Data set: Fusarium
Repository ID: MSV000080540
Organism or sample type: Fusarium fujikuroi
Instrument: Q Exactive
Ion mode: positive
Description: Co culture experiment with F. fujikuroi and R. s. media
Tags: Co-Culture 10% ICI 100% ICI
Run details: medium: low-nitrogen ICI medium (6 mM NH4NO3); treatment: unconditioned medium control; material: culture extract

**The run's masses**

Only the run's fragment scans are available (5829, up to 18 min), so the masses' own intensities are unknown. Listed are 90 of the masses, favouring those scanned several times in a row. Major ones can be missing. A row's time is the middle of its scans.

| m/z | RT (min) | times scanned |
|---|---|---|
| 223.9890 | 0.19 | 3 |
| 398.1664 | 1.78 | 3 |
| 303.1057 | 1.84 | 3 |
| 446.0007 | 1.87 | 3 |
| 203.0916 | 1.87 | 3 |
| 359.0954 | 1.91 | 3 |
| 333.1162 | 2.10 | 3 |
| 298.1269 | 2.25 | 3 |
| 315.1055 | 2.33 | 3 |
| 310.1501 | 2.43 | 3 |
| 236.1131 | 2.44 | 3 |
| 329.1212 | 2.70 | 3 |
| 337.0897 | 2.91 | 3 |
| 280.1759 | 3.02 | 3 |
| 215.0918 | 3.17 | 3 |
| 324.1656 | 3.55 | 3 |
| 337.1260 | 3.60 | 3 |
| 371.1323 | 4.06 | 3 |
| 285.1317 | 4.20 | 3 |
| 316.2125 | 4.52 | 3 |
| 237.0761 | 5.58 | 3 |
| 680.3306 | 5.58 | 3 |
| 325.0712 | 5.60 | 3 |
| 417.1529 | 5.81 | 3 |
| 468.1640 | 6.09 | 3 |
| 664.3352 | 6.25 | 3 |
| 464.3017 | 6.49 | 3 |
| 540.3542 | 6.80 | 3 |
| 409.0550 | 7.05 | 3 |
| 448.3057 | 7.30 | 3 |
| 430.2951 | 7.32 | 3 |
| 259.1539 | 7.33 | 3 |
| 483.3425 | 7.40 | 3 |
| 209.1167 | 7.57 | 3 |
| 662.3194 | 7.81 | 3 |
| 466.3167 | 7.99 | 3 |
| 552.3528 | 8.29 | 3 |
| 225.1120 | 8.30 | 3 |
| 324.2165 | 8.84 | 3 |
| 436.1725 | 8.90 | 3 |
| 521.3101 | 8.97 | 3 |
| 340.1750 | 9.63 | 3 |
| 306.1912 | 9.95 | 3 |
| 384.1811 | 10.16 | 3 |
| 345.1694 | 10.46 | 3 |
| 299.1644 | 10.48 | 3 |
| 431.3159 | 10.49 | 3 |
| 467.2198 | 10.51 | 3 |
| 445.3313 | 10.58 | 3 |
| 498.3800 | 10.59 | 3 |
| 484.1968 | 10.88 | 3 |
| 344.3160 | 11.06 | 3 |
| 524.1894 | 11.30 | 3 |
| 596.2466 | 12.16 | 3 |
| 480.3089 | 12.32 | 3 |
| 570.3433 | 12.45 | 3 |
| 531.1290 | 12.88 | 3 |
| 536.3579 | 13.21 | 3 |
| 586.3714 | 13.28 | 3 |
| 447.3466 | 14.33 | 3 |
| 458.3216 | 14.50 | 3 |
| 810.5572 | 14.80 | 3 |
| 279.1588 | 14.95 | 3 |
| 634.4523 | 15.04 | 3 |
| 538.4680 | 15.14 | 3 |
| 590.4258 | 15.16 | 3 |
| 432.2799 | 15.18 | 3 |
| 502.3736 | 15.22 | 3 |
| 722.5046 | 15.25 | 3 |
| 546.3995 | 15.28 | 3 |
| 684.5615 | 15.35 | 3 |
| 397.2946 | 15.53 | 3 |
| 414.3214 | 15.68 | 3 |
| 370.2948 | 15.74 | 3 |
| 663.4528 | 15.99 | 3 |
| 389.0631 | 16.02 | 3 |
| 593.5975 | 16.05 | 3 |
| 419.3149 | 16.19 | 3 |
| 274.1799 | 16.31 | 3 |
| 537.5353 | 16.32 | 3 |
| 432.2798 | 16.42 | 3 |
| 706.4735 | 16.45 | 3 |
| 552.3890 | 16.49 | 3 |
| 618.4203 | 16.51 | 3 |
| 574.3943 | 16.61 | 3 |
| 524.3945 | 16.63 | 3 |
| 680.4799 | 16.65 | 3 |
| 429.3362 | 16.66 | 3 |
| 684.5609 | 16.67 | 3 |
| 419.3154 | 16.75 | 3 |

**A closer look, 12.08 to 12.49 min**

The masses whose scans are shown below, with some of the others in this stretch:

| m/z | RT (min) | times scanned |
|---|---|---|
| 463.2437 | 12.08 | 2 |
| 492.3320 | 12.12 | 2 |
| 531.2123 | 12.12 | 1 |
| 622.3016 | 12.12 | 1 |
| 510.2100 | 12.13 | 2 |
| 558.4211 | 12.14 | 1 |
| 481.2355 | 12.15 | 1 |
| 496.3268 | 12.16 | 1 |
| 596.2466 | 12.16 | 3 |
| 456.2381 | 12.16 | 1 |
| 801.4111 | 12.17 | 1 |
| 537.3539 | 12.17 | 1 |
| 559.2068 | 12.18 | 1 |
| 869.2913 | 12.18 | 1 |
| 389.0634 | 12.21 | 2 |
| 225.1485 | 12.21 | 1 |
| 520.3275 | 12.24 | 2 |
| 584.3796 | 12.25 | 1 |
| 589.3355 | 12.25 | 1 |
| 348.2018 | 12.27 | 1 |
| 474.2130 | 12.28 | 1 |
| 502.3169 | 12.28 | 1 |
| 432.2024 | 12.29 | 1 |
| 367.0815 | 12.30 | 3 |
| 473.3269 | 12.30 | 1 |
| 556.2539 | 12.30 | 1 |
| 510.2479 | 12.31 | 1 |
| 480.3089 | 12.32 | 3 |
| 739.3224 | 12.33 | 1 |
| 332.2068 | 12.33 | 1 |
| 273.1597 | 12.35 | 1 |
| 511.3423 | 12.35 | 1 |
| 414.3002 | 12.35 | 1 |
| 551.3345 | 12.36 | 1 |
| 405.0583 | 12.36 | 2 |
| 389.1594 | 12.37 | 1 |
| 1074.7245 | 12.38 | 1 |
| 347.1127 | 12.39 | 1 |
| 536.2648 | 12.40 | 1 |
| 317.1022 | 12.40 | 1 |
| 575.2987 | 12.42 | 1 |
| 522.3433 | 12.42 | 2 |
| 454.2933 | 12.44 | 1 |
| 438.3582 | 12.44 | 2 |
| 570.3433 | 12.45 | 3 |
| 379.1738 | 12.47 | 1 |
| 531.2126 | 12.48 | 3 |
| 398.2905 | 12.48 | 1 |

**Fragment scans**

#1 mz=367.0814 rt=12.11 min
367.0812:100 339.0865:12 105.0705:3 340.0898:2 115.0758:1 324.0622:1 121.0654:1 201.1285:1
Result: Best ion formula, uncertain: C20H15O7+. Confidence 0.69.

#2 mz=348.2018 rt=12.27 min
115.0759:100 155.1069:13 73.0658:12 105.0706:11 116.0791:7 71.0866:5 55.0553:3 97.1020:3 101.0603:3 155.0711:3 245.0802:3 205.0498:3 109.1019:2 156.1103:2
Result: Likely formula C16H26O7 ([M+NH4]+, ion C16H30NO7+). This scan alone may not settle the call. Confidence 0.83.

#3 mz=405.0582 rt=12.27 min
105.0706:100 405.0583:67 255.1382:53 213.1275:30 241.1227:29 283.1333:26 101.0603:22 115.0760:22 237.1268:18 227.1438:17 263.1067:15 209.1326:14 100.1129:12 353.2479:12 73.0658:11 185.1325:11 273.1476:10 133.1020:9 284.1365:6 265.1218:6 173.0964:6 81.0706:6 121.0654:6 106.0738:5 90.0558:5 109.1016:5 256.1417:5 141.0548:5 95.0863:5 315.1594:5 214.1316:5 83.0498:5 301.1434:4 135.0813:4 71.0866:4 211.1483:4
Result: Best ion formula, uncertain: C20H14NaO8+. This scan alone may not settle the call. Some main peaks are unassigned, so the spectrum may be mixed.

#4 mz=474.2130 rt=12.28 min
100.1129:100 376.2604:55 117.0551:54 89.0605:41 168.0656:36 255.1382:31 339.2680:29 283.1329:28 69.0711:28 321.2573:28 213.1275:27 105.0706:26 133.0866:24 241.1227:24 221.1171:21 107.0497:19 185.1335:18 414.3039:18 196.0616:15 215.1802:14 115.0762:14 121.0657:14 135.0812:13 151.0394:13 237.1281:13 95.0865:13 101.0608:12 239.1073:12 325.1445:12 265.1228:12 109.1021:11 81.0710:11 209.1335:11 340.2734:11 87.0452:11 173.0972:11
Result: Fragments: 117.0551 C5H9O3+, 100.1129 C6H14N+, 89.0605 C4H9O2+. Likely formula C25H31NO8 ([M+H]+, ion C25H32NO8+). Confidence 0.86.
Chance of each structure for C25H31NO8 [M+H]+: 10% CC=C(C=C(C)C=C(C)C=CC=C(C)C(=O)C12OC1C(O)(CCOC(C)=O)NC2=O)C(=O)OC (in silico); 90% something else

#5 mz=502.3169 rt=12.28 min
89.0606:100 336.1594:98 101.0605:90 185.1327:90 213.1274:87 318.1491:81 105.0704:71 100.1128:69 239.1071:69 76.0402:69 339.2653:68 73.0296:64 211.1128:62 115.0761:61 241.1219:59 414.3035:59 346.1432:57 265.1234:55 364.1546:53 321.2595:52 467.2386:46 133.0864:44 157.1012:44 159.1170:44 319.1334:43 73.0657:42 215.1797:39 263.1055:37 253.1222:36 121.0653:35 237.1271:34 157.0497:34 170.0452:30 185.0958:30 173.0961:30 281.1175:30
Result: Best ion formula, uncertain: C29H44NO6+. Another ion of the same compound would help confirm this. Confidence 0.75.

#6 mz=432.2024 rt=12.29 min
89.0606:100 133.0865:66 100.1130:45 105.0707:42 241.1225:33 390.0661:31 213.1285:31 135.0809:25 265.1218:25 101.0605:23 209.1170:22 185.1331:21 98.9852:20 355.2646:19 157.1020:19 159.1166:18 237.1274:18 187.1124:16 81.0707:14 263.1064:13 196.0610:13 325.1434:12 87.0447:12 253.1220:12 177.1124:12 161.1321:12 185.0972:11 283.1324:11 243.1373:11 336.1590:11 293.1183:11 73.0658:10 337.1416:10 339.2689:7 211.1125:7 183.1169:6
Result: Best ion formula, uncertain: C23H30NO7+. Another ion of the same compound would help confirm this. Confidence 0.53.

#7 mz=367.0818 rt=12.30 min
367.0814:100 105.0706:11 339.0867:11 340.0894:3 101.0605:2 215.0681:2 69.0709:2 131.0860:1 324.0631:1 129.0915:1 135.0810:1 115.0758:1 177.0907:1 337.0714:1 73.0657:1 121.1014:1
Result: Assigned ions: 339.0867 C19H15O6+, 105.0706 C8H9+. Best ion formula, uncertain: C20H15O7+. Confidence 0.69.

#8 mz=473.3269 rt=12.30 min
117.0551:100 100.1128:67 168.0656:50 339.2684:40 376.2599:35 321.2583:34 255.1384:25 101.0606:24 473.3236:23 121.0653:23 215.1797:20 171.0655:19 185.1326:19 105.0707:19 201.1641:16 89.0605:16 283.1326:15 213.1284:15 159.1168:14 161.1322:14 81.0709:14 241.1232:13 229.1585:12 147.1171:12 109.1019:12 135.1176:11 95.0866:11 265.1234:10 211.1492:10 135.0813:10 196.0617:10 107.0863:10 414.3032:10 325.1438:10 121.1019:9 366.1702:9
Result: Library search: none. No confident formula. By mass alone: 121.0653 C8H9O+, 117.0551 C5H9O3+, 105.0707 C8H9+, 101.0606 C5H9O2+, 100.1128 C6H14N+.

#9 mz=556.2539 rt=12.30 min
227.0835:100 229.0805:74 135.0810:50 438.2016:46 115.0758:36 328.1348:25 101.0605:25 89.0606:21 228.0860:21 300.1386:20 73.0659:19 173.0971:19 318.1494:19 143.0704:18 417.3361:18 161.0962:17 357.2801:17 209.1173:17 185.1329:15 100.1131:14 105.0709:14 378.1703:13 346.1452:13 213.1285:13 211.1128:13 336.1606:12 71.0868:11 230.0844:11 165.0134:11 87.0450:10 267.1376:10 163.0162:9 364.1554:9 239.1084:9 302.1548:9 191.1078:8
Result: Best ion formula, uncertain: C30H38NO9+. Another ion of the same compound would help confirm this. Confidence 0.80.

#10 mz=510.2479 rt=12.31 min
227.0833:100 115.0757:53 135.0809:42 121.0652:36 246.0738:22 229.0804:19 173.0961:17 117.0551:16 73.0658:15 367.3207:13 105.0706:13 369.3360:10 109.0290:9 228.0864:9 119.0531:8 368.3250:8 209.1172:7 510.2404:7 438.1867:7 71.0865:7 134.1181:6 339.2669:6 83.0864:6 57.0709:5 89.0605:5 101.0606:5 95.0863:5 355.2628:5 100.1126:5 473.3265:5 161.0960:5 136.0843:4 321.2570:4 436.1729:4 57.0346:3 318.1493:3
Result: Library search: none. No confident formula. By mass alone: 135.0809 C9H11O+, 121.0652 C8H9O+, 117.0551 C5H9O3+, 115.0757 C6H11O2+, 73.0658 C4H9O+.

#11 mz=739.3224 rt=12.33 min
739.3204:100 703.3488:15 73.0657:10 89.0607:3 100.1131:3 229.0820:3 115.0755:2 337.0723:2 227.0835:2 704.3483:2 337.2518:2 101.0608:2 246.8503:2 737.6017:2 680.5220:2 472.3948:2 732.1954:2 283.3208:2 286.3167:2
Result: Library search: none. No confident formula. Precursor loses HCl to 703.3488. By mass alone: 101.0608 C5H9O2+, 100.1131 C6H14N+, 89.0607 C4H9O2+, 73.0657 C4H9O+.

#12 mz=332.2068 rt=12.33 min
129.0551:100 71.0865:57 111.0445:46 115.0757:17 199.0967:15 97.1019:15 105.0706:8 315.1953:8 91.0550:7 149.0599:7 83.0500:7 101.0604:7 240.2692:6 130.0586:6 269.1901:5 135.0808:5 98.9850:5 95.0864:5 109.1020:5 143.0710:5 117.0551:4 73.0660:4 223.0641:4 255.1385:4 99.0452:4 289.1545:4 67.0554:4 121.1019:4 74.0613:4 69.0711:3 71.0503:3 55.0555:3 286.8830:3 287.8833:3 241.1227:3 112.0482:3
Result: Likely formula C16H26O6 ([M+NH4]+, ion C16H30NO6+). Confidence 0.84.

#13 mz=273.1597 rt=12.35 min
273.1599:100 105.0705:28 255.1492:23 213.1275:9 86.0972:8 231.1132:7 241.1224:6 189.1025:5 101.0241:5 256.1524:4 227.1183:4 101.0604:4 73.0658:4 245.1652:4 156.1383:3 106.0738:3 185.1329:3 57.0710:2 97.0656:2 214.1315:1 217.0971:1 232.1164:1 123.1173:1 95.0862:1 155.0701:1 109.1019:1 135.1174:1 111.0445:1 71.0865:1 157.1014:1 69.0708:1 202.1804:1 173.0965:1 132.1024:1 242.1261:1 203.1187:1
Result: Assigned product ions: 255.1492 C16H19N2O+, 105.0705 C8H9+. Likely formula C16H20N2O2 ([M+H]+, ion C16H21N2O2+). Confidence 0.77.

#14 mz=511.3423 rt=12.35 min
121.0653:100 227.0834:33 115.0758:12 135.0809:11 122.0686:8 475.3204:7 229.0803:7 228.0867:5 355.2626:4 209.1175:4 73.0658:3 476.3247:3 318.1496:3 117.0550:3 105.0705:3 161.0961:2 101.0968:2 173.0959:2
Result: Fragments: 135.0809 C9H11O+, 121.0653 C8H9O+, 115.0758 C6H11O2+. Likely formula C32H46O5 ([M+H]+, ion C32H47O5+). Confidence 0.79.

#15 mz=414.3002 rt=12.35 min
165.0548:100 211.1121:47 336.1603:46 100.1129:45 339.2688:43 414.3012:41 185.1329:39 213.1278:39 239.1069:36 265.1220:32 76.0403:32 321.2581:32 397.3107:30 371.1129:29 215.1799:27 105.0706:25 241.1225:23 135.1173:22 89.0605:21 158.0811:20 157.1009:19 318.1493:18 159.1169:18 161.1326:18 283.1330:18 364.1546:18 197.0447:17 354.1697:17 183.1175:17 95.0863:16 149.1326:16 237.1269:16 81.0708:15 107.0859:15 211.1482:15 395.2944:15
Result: Assigned ions: 211.1121 C15H15O+, 165.0548 C9H9O3+. Best ion formula, uncertain: C26H40NO3+. Confidence 0.84.
Chance of each structure for C26H41NO4 [M+H-H2O]+: 18% CC(CCC(=O)NCC(=O)O)C1CCC2C3CC=C4CC(O)CCC4(C)C3CCC12C; 82% something else

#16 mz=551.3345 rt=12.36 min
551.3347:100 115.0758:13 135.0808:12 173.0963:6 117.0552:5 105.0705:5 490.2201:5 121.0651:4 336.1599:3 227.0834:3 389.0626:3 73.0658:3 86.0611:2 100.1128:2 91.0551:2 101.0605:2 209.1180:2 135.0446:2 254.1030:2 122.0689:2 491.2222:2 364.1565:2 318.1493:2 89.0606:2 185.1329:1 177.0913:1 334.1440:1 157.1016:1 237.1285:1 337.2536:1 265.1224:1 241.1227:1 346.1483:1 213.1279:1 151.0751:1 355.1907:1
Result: Likely formula C32H48O6 ([M+Na]+, ion C32H48NaO6+). Another ion of the same compound would help confirm this. Confidence 0.87.

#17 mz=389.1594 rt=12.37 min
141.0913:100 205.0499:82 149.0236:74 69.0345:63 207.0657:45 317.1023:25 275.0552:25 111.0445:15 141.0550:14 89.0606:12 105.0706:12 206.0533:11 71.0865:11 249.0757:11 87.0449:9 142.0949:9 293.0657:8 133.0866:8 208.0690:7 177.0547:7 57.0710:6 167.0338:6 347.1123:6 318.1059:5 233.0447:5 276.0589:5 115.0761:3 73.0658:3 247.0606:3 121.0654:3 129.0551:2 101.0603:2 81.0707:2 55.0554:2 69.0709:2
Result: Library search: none. Formula candidates: C21H25O7+, score 0.82. Top candidate: [M+H]+ of C21H24O7. By mass alone: 141.0550 C7H9O3+, 111.0445 C6H7O2+, 105.0706 C8H9+, 89.0606 C4H9O2+, 71.0865 C5H11+.

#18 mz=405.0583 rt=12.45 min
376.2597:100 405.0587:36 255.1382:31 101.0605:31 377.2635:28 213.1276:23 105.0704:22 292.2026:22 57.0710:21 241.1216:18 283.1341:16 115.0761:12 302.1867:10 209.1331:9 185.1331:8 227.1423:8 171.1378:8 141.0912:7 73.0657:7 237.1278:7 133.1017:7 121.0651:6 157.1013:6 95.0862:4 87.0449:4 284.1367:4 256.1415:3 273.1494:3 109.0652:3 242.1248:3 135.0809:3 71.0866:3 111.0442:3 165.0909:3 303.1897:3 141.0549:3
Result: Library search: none. No confident formula. By mass alone: 133.1017 C10H13+, 115.0761 C6H11O2+, 105.0704 C8H9+, 101.0605 C5H9O2+, 73.0657 C4H9O+.

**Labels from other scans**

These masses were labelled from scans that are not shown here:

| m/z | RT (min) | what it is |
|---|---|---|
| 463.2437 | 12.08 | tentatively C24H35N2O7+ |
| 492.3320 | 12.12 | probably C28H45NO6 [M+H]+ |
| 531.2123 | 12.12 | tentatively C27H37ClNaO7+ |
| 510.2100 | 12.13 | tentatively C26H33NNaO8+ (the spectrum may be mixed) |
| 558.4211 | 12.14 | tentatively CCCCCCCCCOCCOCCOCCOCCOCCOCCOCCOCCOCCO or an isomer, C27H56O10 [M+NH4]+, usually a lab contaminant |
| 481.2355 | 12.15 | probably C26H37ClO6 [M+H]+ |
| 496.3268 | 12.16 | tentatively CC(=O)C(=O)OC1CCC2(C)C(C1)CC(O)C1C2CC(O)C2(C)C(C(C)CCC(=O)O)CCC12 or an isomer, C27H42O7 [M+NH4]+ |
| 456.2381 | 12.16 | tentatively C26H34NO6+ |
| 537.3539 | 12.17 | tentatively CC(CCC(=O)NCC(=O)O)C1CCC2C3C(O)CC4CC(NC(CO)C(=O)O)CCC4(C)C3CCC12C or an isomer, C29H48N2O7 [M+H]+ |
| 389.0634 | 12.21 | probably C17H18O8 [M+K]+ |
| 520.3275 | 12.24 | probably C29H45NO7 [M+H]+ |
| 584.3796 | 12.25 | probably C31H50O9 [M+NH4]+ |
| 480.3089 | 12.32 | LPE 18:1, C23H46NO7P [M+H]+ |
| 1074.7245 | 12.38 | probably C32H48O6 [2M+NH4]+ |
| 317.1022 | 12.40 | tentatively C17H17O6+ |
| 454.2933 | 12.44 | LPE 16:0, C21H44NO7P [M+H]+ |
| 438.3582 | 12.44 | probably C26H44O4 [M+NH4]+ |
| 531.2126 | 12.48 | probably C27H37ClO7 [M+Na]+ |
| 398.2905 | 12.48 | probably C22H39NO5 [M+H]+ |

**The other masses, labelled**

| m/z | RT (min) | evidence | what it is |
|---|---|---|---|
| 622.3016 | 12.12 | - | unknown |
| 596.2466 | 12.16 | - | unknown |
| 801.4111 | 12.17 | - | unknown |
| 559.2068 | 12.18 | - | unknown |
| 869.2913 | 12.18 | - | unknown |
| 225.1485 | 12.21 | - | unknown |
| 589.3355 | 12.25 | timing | probably [M+Na]+ of the molecule that gives 584.3796 (C31H50O9) |
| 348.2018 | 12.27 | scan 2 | probably C16H26O7 [M+NH4]+ |
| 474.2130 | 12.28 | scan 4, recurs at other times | probably C25H31NO8 [M+H]+ (perhaps background, or a peak's tail) |
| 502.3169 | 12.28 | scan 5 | tentatively C29H44NO6+ |
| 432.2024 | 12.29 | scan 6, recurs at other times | tentatively C23H30NO7+ (perhaps background, or a peak's tail) |
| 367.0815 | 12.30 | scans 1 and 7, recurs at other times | tentatively C20H15O7+ (perhaps background, or a peak's tail) |
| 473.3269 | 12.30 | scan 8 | unknown |
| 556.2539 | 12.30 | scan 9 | tentatively C30H38NO9+ |
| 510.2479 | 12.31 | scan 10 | unknown |
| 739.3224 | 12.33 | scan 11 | unknown |
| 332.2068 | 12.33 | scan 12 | probably C16H26O6 [M+NH4]+ |
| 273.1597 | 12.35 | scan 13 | probably C16H20N2O2 [M+H]+ |
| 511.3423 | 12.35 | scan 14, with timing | probably [M+H-H2O]+ of the molecule that gives 1074.7245 (C32H48O6) |
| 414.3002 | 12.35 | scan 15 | tentatively C26H40NO3+ |
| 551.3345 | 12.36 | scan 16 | probably C32H48O6 [M+Na]+ |
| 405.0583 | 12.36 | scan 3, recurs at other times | tentatively C20H14NaO8+ (the spectrum may be mixed) (perhaps background, or a peak's tail) |
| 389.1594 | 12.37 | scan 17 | unknown |
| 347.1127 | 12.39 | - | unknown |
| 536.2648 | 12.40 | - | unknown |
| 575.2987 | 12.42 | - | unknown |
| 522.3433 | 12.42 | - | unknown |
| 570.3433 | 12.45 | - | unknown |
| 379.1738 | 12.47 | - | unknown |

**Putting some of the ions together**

- At 12.25 min, 2 masses probably come from one molecule, C31H50O9: 584.3796 [M+NH4]+ and 589.3355 [M+Na]+.
- At 12.38 min, 2 masses probably come from one molecule, C32H48O6: 1074.7245 [2M+NH4]+ and 511.3423 [M+H-H2O]+.